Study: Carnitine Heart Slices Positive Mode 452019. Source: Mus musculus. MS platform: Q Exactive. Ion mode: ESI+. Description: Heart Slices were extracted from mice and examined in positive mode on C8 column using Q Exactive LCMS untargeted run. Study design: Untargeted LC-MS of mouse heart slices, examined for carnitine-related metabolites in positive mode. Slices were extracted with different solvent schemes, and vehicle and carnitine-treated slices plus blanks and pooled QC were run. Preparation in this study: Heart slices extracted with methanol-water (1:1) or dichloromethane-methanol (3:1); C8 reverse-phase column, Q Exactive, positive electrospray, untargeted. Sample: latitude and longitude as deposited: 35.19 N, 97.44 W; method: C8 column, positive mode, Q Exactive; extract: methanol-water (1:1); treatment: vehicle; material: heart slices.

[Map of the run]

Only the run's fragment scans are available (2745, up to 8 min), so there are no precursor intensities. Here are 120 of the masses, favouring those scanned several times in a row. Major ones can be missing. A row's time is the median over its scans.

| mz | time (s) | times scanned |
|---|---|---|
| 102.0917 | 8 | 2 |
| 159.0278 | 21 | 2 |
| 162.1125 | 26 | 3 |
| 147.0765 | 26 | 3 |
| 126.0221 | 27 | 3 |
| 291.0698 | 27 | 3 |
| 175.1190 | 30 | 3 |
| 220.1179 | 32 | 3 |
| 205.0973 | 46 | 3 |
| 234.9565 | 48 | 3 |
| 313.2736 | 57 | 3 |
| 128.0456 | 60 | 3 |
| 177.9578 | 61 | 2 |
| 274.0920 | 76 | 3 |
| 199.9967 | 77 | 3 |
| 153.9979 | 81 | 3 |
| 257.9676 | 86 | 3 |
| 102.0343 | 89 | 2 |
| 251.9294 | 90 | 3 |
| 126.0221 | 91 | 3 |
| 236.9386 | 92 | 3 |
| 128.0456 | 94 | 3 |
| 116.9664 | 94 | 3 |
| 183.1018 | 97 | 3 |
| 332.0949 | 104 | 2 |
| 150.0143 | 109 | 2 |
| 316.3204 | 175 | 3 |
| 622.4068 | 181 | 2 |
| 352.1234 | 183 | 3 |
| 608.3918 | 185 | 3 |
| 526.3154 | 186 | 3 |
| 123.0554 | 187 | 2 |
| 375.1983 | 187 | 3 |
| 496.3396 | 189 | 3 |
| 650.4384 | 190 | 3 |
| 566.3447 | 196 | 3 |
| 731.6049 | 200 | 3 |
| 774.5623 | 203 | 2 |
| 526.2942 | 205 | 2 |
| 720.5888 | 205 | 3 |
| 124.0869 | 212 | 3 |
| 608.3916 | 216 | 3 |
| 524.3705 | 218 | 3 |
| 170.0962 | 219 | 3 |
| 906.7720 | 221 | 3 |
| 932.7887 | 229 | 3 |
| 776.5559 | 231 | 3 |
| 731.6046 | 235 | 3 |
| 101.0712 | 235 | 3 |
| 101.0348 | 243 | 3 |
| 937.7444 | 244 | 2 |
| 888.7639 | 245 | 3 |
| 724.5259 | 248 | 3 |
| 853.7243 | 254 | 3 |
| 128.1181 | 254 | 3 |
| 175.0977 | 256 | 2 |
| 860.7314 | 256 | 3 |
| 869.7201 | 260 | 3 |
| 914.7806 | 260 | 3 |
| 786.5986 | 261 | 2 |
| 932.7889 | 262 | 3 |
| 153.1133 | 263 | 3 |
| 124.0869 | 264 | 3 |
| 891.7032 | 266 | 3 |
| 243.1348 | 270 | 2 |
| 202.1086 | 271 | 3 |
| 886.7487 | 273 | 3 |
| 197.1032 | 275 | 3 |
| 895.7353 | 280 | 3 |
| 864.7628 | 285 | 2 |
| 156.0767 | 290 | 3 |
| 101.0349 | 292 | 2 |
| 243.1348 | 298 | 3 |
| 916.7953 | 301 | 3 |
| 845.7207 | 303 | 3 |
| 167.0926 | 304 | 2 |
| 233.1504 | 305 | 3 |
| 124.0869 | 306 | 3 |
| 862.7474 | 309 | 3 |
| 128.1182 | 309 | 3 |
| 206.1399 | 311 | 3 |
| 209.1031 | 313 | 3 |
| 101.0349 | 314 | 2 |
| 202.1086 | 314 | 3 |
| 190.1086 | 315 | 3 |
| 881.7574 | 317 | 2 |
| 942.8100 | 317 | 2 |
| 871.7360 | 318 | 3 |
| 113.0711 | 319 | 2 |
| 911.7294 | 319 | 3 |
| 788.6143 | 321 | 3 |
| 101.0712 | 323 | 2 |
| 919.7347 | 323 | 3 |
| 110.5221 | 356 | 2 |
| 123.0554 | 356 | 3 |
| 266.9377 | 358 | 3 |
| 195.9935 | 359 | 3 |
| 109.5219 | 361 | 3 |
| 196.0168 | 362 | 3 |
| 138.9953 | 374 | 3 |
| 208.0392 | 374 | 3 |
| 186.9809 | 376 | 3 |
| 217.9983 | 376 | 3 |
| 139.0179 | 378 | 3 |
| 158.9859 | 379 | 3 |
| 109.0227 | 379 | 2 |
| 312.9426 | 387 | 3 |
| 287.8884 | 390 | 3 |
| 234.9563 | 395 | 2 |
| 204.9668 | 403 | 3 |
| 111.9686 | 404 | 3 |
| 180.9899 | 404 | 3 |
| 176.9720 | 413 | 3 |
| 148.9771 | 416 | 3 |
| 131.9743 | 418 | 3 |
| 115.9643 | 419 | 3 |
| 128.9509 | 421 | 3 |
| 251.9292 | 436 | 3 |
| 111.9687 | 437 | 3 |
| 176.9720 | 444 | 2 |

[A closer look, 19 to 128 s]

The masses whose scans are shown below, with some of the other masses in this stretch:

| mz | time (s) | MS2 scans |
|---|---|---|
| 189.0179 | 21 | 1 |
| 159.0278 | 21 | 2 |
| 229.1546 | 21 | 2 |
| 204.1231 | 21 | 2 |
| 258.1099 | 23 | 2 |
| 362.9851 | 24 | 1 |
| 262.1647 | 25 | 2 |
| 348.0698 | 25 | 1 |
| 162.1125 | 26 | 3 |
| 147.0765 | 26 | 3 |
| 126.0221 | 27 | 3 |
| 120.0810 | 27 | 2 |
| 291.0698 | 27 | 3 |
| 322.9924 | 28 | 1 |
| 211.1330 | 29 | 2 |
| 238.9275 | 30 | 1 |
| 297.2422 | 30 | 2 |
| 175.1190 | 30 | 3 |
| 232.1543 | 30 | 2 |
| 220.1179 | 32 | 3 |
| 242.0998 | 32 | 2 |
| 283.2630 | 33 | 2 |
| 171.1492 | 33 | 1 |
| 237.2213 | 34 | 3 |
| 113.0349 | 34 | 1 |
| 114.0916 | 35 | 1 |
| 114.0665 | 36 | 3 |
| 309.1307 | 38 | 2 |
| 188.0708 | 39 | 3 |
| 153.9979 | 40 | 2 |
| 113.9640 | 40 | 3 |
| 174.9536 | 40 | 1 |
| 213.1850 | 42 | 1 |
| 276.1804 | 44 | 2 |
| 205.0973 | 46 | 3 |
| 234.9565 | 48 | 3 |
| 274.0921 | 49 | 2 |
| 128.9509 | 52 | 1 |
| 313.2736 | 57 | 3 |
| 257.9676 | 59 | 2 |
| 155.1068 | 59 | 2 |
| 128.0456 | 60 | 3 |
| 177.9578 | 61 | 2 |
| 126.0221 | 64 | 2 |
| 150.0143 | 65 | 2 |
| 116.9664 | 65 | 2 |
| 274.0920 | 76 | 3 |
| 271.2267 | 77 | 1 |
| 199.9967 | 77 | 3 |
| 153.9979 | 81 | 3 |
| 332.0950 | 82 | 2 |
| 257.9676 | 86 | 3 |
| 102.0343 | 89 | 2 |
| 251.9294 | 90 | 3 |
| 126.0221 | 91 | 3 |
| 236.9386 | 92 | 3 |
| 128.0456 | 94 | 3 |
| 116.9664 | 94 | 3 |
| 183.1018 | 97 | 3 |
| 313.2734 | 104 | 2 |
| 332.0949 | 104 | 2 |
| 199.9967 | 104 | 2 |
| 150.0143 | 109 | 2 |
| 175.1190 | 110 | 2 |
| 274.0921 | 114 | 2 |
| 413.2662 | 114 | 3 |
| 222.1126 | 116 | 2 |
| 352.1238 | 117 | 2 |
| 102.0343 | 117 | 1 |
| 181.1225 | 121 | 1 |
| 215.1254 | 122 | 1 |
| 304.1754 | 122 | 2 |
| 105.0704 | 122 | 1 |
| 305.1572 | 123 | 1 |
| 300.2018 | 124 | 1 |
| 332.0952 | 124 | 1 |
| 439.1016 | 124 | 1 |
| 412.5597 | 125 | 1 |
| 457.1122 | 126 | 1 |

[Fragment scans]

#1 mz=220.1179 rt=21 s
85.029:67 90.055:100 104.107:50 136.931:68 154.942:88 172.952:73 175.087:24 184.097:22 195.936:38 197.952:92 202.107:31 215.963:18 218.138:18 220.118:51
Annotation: [M+H]+ of C9H17NO5, probably pantothenic acid, CC(C)(CO)C(O)C(=O)NCCC(=O)O. Some main peaks are unassigned, so the spectrum may be mixed.

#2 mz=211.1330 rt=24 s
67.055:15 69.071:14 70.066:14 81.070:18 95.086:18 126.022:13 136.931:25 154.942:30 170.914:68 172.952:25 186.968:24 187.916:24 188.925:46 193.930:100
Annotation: Low-mass fragments fit 95.086 C7H11+, 81.070 C6H9+, 69.071 C5H9+, 67.055 C5H7+. Formula: undetermined. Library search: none.

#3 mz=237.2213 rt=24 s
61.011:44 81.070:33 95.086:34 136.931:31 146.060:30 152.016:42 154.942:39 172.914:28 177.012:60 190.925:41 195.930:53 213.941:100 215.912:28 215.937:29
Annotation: Low-mass fragments fit 95.086 C7H11+, 81.070 C6H9+. Formula: undetermined. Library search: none.

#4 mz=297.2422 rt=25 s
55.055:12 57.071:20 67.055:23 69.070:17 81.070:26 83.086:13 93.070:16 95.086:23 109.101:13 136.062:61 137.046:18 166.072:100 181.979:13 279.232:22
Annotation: Tentative composition C18H33O3+.
Fragment ions:
- m/z 55.055 C4H7+
- m/z 57.071 C4H9+
- m/z 67.055 C5H7+
- m/z 69.070 C5H9+
- m/z 81.070 C6H9+
- m/z 83.086 C6H11+
- m/z 93.070 C7H9+
- m/z 95.086 C7H11+
- m/z 109.101 C8H13+
- m/z 279.232 C18H31O2+ loss of H2O

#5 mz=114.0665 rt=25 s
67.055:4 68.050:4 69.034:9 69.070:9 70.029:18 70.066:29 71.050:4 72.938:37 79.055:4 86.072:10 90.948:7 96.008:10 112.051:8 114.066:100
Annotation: Tentative composition C4H8N3O+.

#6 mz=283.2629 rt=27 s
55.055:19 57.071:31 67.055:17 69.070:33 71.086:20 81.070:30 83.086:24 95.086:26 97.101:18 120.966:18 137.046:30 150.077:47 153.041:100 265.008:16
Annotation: The ion is C18H35O2+.
Fragment ions:
- m/z 55.055 C4H7+
- m/z 57.071 C4H9+
- m/z 67.055 C5H7+
- m/z 69.070 C5H9+
- m/z 71.086 C5H11+
- m/z 81.070 C6H9+
- m/z 83.086 C6H11+
- m/z 95.086 C7H11+
- m/z 97.101 C7H13+

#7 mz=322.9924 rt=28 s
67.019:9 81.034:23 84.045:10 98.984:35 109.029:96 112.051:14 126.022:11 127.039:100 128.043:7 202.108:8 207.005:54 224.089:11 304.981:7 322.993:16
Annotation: The ion is C6H13O11P2+. Class: Organooxygen compounds.
Fragment ions:
- m/z 67.019 C4H3O+
- m/z 81.034 C5H5O+
- m/z 98.984 H4O4P+
- m/z 109.029 C6H5O2+
- m/z 127.039 C6H7O3+
- m/z 322.993 precursor

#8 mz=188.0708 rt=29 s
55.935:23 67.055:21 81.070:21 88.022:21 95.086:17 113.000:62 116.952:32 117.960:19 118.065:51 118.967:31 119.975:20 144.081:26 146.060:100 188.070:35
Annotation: Tentative composition C11H10NO2+. Some main peaks are unassigned, so the spectrum may be mixed.

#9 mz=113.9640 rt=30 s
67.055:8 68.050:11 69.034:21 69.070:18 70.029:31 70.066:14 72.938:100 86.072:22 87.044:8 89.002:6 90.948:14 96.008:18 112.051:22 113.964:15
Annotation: Probably not a sample metabolite as such: iron adduct ion, FeC2H4NO+. A better scan would help confirm this.

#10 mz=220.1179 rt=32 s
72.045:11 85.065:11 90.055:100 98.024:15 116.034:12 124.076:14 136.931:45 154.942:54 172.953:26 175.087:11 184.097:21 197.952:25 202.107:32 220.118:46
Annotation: [M+H]+ of C9H17NO5, probably pantothenic acid, CC(C)(CO)C(O)C(=O)NCCC(=O)O. Class: Organooxygen compounds.
Structure candidates for C9H17NO5 [M+H]+, most likely first:
- pantothenic acid, CC(C)(CO)C(O)C(=O)NCCC(=O)O, p=86%
- none of these, p=14%
Fragment ions:
- m/z 72.045 C3H6NO+
- m/z 85.065 C5H9O+
- m/z 90.055 C3H8NO2+
- m/z 98.024 C4H4NO2+
- m/z 116.034 C4H6NO3+ (*C(=O)NCCC(=O)O)
- m/z 124.076 C7H10NO+
- m/z 184.097 C9H14NO3+ loss of 2 H2O
- m/z 202.107 C9H16NO4+ loss of H2O
- m/z 220.118 precursor

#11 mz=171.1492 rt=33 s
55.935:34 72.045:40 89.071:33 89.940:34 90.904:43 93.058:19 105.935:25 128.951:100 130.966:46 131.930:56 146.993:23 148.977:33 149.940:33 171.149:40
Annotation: Tentative composition C9H19N2O+. This ion alone may not settle the call. Some main peaks are unassigned, so the spectrum may be mixed.

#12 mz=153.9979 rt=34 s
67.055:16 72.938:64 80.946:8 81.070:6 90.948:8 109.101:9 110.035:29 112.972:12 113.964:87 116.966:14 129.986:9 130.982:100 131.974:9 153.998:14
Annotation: Likely inorganic or metal-containing ion. A better scan would help confirm this.

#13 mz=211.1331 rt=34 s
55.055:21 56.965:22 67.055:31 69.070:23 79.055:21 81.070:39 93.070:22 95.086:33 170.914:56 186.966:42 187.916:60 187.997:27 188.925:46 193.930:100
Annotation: Low-mass fragments fit 95.086 C7H11+, 93.070 C7H9+, 81.070 C6H9+, 79.055 C6H7+, 69.070 C5H9+, 67.055 C5H7+, 55.055 C4H7+. Formula: undetermined. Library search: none.

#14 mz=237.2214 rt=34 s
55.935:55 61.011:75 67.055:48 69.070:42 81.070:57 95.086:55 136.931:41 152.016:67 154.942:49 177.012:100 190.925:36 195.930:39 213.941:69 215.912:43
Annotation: The ion is C16H29O+. Some main peaks are unassigned, so the spectrum may be mixed.

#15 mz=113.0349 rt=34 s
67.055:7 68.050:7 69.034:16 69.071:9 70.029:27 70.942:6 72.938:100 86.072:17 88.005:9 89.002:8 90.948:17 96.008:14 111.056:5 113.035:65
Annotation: The ion is C4H5N2O2+.

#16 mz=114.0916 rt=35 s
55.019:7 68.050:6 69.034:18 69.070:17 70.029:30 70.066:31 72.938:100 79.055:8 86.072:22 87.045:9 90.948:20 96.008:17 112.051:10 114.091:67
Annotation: C6H12NO+; most likely C6H11NO as [M+H]+. No structure assigned.

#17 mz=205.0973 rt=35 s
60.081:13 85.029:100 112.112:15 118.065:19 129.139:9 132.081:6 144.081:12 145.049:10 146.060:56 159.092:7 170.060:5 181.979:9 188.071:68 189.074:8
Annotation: [M+H]+ of C11H12N2O2, probably Tryptophan, NC(Cc1c[nH]c2ccccc12)C(=O)O. Class: Indoles and derivatives.
Structure candidates for C11H12N2O2 [M+H]+, most likely first:
- Tryptophan, NC(Cc1c[nH]c2ccccc12)C(=O)O, p=82%
- none of these, p=18%
Fragment ions:
- m/z 85.029 C4H5O2+
- m/z 118.065 C8H8N+ (*c1c[nH]c2ccccc12)
- m/z 132.081 C9H10N+ (*Cc1c[nH]c2ccccc12)
- m/z 144.081 C10H10N+ loss of CH3NO2
- m/z 146.060 C9H8NO+ loss of C2H5NO
- m/z 159.092 C10H11N2+ tryptophan immonium
- m/z 170.060 C11H8NO+ loss of H2O + NH3
- m/z 188.071 C11H10NO2+ loss of NH3

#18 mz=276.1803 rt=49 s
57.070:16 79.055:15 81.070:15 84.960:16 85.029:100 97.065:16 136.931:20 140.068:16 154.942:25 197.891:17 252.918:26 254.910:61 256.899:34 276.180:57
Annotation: The ion is C13H26NO5+.

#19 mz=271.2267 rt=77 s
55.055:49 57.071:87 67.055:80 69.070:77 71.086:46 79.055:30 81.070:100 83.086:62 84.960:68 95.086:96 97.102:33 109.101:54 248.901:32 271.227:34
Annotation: Level 3: related to FA 18:2;O, with -C2H2 (-26.0157 Da). That gives C16H30O3 ([M+H]+). Probably C2H2 fewer; the site is not known. Treat the relationship as a lead only.
Fragment ions:
- m/z 55.055 C4H7+
- m/z 57.071 C4H9+
- m/z 67.055 C5H7+
- m/z 69.070 C5H9+
- m/z 71.086 C5H11+
- m/z 79.055 C6H7+
- m/z 81.070 C6H9+
- m/z 83.086 C6H11+
- m/z 95.086 C7H11+
- m/z 97.102 C7H13+
- m/z 109.101 C8H13+
- m/z 271.227 precursor

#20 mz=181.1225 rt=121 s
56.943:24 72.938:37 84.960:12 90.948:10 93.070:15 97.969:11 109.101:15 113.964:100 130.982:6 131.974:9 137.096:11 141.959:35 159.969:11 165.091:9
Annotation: Tentative composition C11H17O2+. A better scan would help confirm this. Some main peaks are unassigned, so the spectrum may be mixed.

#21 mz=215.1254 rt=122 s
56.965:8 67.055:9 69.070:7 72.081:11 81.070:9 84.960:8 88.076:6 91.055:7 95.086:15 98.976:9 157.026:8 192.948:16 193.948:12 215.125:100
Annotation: Low-mass fragments fit 72.081 C4H10N+. Formula: undetermined. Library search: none.

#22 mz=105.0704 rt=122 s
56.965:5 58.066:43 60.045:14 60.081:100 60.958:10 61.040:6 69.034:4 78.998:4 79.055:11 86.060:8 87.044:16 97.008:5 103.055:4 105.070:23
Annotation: Low-mass fragments fit 79.055 C6H7+. Formula: undetermined. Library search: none.

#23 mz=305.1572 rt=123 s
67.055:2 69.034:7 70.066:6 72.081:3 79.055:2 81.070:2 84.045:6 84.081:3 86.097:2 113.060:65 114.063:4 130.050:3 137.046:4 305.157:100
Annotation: [M+Na]+ of C12H26O7; best candidate, uncertain: Hexaethylene glycol, OCCOCCOCCOCCOCCOCCO. This ion alone may not settle the call.
Fragment ions:
- m/z 69.034 C4H5O+
- m/z 113.060 C6H9O2+
- m/z 305.157 precursor

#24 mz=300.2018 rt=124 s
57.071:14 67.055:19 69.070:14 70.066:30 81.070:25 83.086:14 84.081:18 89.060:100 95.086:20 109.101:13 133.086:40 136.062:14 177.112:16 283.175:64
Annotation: Elutes with scan 23, and the two masses fit one molecule, C12H26O7, as [M+Na]+ there and [M+NH4]+ here. That would make the ion C12H30NO7+.
Fragment ions:
- m/z 57.071 C4H9+
- m/z 67.055 C5H7+
- m/z 69.070 C5H9+
- m/z 81.070 C6H9+
- m/z 83.086 C6H11+
- m/z 89.060 C4H9O2+
- m/z 95.086 C7H11+
- m/z 109.101 C8H13+
- m/z 133.086 C6H13O3+
- m/z 283.175 C12H27O7+ loss of NH3

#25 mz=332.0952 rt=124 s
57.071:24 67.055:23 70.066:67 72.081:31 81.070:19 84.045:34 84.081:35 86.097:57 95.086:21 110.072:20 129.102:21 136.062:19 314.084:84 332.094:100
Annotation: [M+Na]+ of C11H19NO9; a weak lead is N-acetylneuraminate, CC(=O)NC1C(O)CC(O)(C(=O)O)OC1C(O)C(O)CO or something close to it. A better scan would help confirm this.
Structure candidates for C11H19NO9 [M+Na]+, most likely first:
- N-acetylneuraminate, CC(=O)NC1C(O)CC(O)(C(=O)O)OC1C(O)C(O)CO, p=17%
- CC(=O)NC(C(O)C(O)CO)C1OC(O)(C(=O)O)CC1O, p=15%
- Aceneuramic acid, CC(=O)NC(C(O)CC(=O)C(=O)O)C(O)C(O)C(O)CO, p=5%
- CC(=O)NC(O)(CC(=O)C(=O)O)CC(O)C(O)C(O)CO, p=5%
- none of these, p=58%
Fragment ions:
- m/z 57.071 C4H9+
- m/z 67.055 C5H7+
- m/z 70.066 C4H8N+
- m/z 72.081 C4H10N+
- m/z 81.070 C6H9+
- m/z 84.045 C4H6NO+
- m/z 84.081 C5H10N+
- m/z 86.097 C5H12N+
- m/z 95.086 C7H11+
- m/z 314.084 C11H17NNaO8+ loss of H2O
- m/z 332.094 precursor

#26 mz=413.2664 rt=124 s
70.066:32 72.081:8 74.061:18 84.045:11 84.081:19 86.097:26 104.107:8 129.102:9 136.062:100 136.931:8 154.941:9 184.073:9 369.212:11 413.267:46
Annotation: Low-mass fragments fit 104.107 C5H14NO+, 86.097 C5H12N+, 84.081 C5H10N+, 84.045 C4H6NO+, 74.061 C3H8NO+, 72.081 C4H10N+, 70.066 C4H8N+. Often a marker: 84.081 (lysine or pipecolate immonium), 70.066 (proline immonium); isomers are possible. Formula: undetermined. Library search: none.

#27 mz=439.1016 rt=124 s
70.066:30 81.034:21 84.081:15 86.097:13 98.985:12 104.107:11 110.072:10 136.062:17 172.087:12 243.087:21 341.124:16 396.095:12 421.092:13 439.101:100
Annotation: The ion is C17H20N4O8P+. A better scan would help confirm this.
Structure candidates for C17H19N4O8P [M+H]+, most likely first:
- Cc1cc2nc3c(O)nc(=O)nc-3n(CC(O)C(O)C3COP(=O)(O)O3)c2cc1C, p=12%
- Cc1cc2nc3c(=O)[nH]c(=O)nc-3n(CC(O)C3OP(=O)(O)OCC3O)c2cc1C (in silico), p=4%
- none of these, p=84%
Fragment ions:
- m/z 70.066 C4H8N+
- m/z 81.034 C5H5O+
- m/z 84.081 C5H10N+
- m/z 86.097 C5H12N+
- m/z 98.985 H4O4P+
- m/z 104.107 C5H14NO+
- m/z 110.072 C5H8N3+
- m/z 136.062 C4H10NO4+
- m/z 172.087 C10H10N3+
- m/z 341.124 C17H17N4O4+ loss of H3PO4
- m/z 396.095 C16H19N3O7P+ loss of HNCO
- m/z 421.092 C17H18N4O7P+ loss of H2O
- m/z 439.101 precursor

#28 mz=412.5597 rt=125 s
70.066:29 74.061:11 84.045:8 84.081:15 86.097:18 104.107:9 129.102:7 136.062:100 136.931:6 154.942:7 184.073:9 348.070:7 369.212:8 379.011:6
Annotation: Low-mass fragments fit 104.107 C5H14NO+, 86.097 C5H12N+, 84.081 C5H10N+, 84.045 C4H6NO+, 74.061 C3H8NO+, 70.066 C4H8N+. Often a marker: 70.066 (proline immonium); isomers are possible. Formula: undetermined. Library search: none.

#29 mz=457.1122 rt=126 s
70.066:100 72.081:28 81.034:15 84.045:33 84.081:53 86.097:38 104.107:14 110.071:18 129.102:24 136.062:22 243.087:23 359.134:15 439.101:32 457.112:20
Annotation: [M+H]+ of C17H21N4O9P; best candidate, uncertain: flavin mononucleotide, Cc1cc2nc3c(O)nc(=O)nc-3n(CC(O)C(O)C(O)COP(=O)(O)O)c2cc1C. Class: Pteridines and derivatives.
Structure candidates for C17H21N4O9P [M+H]+, most likely first:
- flavin mononucleotide, Cc1cc2nc3c(O)nc(=O)nc-3n(CC(O)C(O)C(O)COP(=O)(O)O)c2cc1C, p=62%
- none of these, p=38%
Fragment ions:
- m/z 70.066 C4H8N+
- m/z 72.081 C4H10N+
- m/z 81.034 C5H5O+
- m/z 84.045 C4H6NO+
- m/z 84.081 C5H10N+
- m/z 86.097 C5H12N+
- m/z 104.107 C5H14NO+
- m/z 110.071 C5H8N3+
- m/z 129.102 C6H13N2O+
- m/z 136.062 C4H10NO4+
- m/z 439.101 C17H20N4O8P+ loss of H2O
- m/z 457.112 precursor

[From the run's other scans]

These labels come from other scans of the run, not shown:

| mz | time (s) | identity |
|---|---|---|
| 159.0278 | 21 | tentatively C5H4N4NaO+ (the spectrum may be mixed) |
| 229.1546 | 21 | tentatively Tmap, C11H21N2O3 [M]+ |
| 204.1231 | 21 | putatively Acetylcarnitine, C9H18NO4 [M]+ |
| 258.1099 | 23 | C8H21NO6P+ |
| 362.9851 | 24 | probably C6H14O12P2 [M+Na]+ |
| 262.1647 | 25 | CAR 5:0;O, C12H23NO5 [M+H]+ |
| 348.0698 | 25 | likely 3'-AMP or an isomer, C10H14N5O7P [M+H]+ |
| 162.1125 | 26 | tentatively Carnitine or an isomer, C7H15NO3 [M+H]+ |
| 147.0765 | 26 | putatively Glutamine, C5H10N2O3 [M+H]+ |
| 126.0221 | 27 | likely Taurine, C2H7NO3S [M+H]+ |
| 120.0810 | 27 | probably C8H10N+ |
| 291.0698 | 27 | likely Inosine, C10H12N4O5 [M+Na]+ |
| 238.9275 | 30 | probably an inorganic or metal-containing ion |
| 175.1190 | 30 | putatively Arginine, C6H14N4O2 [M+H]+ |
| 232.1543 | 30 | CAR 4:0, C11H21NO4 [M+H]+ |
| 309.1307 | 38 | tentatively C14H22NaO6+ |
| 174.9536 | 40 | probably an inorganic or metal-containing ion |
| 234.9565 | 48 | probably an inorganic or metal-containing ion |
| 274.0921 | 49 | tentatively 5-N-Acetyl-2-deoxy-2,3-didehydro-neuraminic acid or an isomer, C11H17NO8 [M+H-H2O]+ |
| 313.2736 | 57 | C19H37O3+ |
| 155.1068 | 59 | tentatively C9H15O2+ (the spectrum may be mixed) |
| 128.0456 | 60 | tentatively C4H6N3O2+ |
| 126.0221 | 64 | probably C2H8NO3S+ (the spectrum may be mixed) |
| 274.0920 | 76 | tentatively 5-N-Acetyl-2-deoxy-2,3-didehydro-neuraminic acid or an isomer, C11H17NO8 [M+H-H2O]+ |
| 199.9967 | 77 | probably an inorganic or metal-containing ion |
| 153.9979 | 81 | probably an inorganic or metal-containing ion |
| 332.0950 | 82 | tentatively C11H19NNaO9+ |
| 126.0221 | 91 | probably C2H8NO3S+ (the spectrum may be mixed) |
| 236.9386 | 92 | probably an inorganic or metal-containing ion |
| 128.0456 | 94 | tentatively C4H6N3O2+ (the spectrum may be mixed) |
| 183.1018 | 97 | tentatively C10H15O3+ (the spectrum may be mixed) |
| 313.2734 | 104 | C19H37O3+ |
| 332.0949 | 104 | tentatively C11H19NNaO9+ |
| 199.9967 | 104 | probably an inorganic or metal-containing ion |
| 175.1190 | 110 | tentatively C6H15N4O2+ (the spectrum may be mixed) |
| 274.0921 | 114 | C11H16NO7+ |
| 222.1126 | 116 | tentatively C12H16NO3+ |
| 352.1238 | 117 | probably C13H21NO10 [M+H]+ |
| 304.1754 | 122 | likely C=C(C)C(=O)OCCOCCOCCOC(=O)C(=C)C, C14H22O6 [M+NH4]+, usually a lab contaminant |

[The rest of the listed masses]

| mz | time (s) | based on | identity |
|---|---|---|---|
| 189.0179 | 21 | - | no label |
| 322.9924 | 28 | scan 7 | C6H13O11P2+ |
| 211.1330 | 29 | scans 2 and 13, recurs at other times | no label (perhaps background, or a peak's tail) |
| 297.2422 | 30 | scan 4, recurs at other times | tentatively C18H33O3+ (perhaps background, or a peak's tail) |
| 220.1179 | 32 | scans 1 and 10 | likely pantothenic acid, C9H17NO5 [M+H]+ (the spectrum may be mixed) |
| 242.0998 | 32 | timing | probably [M+Na]+ of the molecule that gives 220.1179 (likely pantothenic acid) |
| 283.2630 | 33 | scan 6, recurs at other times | C18H35O2+ (perhaps background, or a peak's tail) |
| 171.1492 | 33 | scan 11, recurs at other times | tentatively C9H19N2O+ (the spectrum may be mixed) (perhaps background, or a peak's tail) |
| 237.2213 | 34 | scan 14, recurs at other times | probably C16H29O+ (the spectrum may be mixed) (perhaps background, or a peak's tail) |
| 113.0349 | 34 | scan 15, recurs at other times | probably C4H5N2O2+ (perhaps background, or a peak's tail) |
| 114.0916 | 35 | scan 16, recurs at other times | probably C6H11NO [M+H]+ (perhaps background, or a peak's tail) |
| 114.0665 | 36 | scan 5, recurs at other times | tentatively C4H8N3O+ (perhaps background, or a peak's tail) |
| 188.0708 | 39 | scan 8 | tentatively C11H10NO2+ (the spectrum may be mixed) |
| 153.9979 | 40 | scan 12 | probably an inorganic or metal-containing ion |
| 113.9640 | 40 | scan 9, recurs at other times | probably an iron adduct ion (perhaps background, or a peak's tail) |
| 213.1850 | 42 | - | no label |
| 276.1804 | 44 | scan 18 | probably C13H26NO5+ |
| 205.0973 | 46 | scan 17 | likely Tryptophan, C11H12N2O2 [M+H]+ |
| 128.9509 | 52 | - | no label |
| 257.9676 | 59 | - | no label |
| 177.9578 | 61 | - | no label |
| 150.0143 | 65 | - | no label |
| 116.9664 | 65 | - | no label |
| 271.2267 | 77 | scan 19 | probably C16H30O3 [M+H]+ |
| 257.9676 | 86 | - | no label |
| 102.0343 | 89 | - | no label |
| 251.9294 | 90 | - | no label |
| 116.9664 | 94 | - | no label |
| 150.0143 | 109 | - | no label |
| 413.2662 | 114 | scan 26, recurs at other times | no label (perhaps background, or a peak's tail) |
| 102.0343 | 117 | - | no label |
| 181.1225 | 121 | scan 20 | tentatively C11H17O2+ (the spectrum may be mixed) |
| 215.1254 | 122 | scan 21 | no label |
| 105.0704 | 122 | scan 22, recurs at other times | no label (perhaps background, or a peak's tail) |
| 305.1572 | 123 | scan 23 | tentatively Hexaethylene glycol, C12H26O7 [M+Na]+, usually a lab contaminant |
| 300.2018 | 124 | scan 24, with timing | probably [M+NH4]+ of the molecule that gives 305.1572 (tentatively Hexaethylene glycol), usually a lab contaminant |
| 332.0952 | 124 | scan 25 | tentatively N-acetylneuraminate or an isomer, C11H19NO9 [M+Na]+ |
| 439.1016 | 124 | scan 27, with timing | probably [M+H-H2O]+ of the molecule that gives 457.1122 (tentatively flavin mononucleotide) |
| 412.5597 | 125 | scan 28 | no label |
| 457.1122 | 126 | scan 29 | tentatively flavin mononucleotide, C17H21N4O9P [M+H]+ |

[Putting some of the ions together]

- At 32 s, 2 masses probably come from one molecule, likely pantothenic acid (C9H17NO5): 220.1179 [M+H]+ and 242.0998 [M+Na]+.
- At 123 s, 2 masses probably come from one molecule, tentatively Hexaethylene glycol (C12H26O7), usually a lab contaminant: 305.1572 [M+Na]+ and 300.2018 [M+NH4]+.
- At 126 s, 2 masses probably come from one molecule, tentatively flavin mononucleotide (C17H21N4O9P): 457.1122 [M+H]+ and 439.1016 [M+H-H2O]+.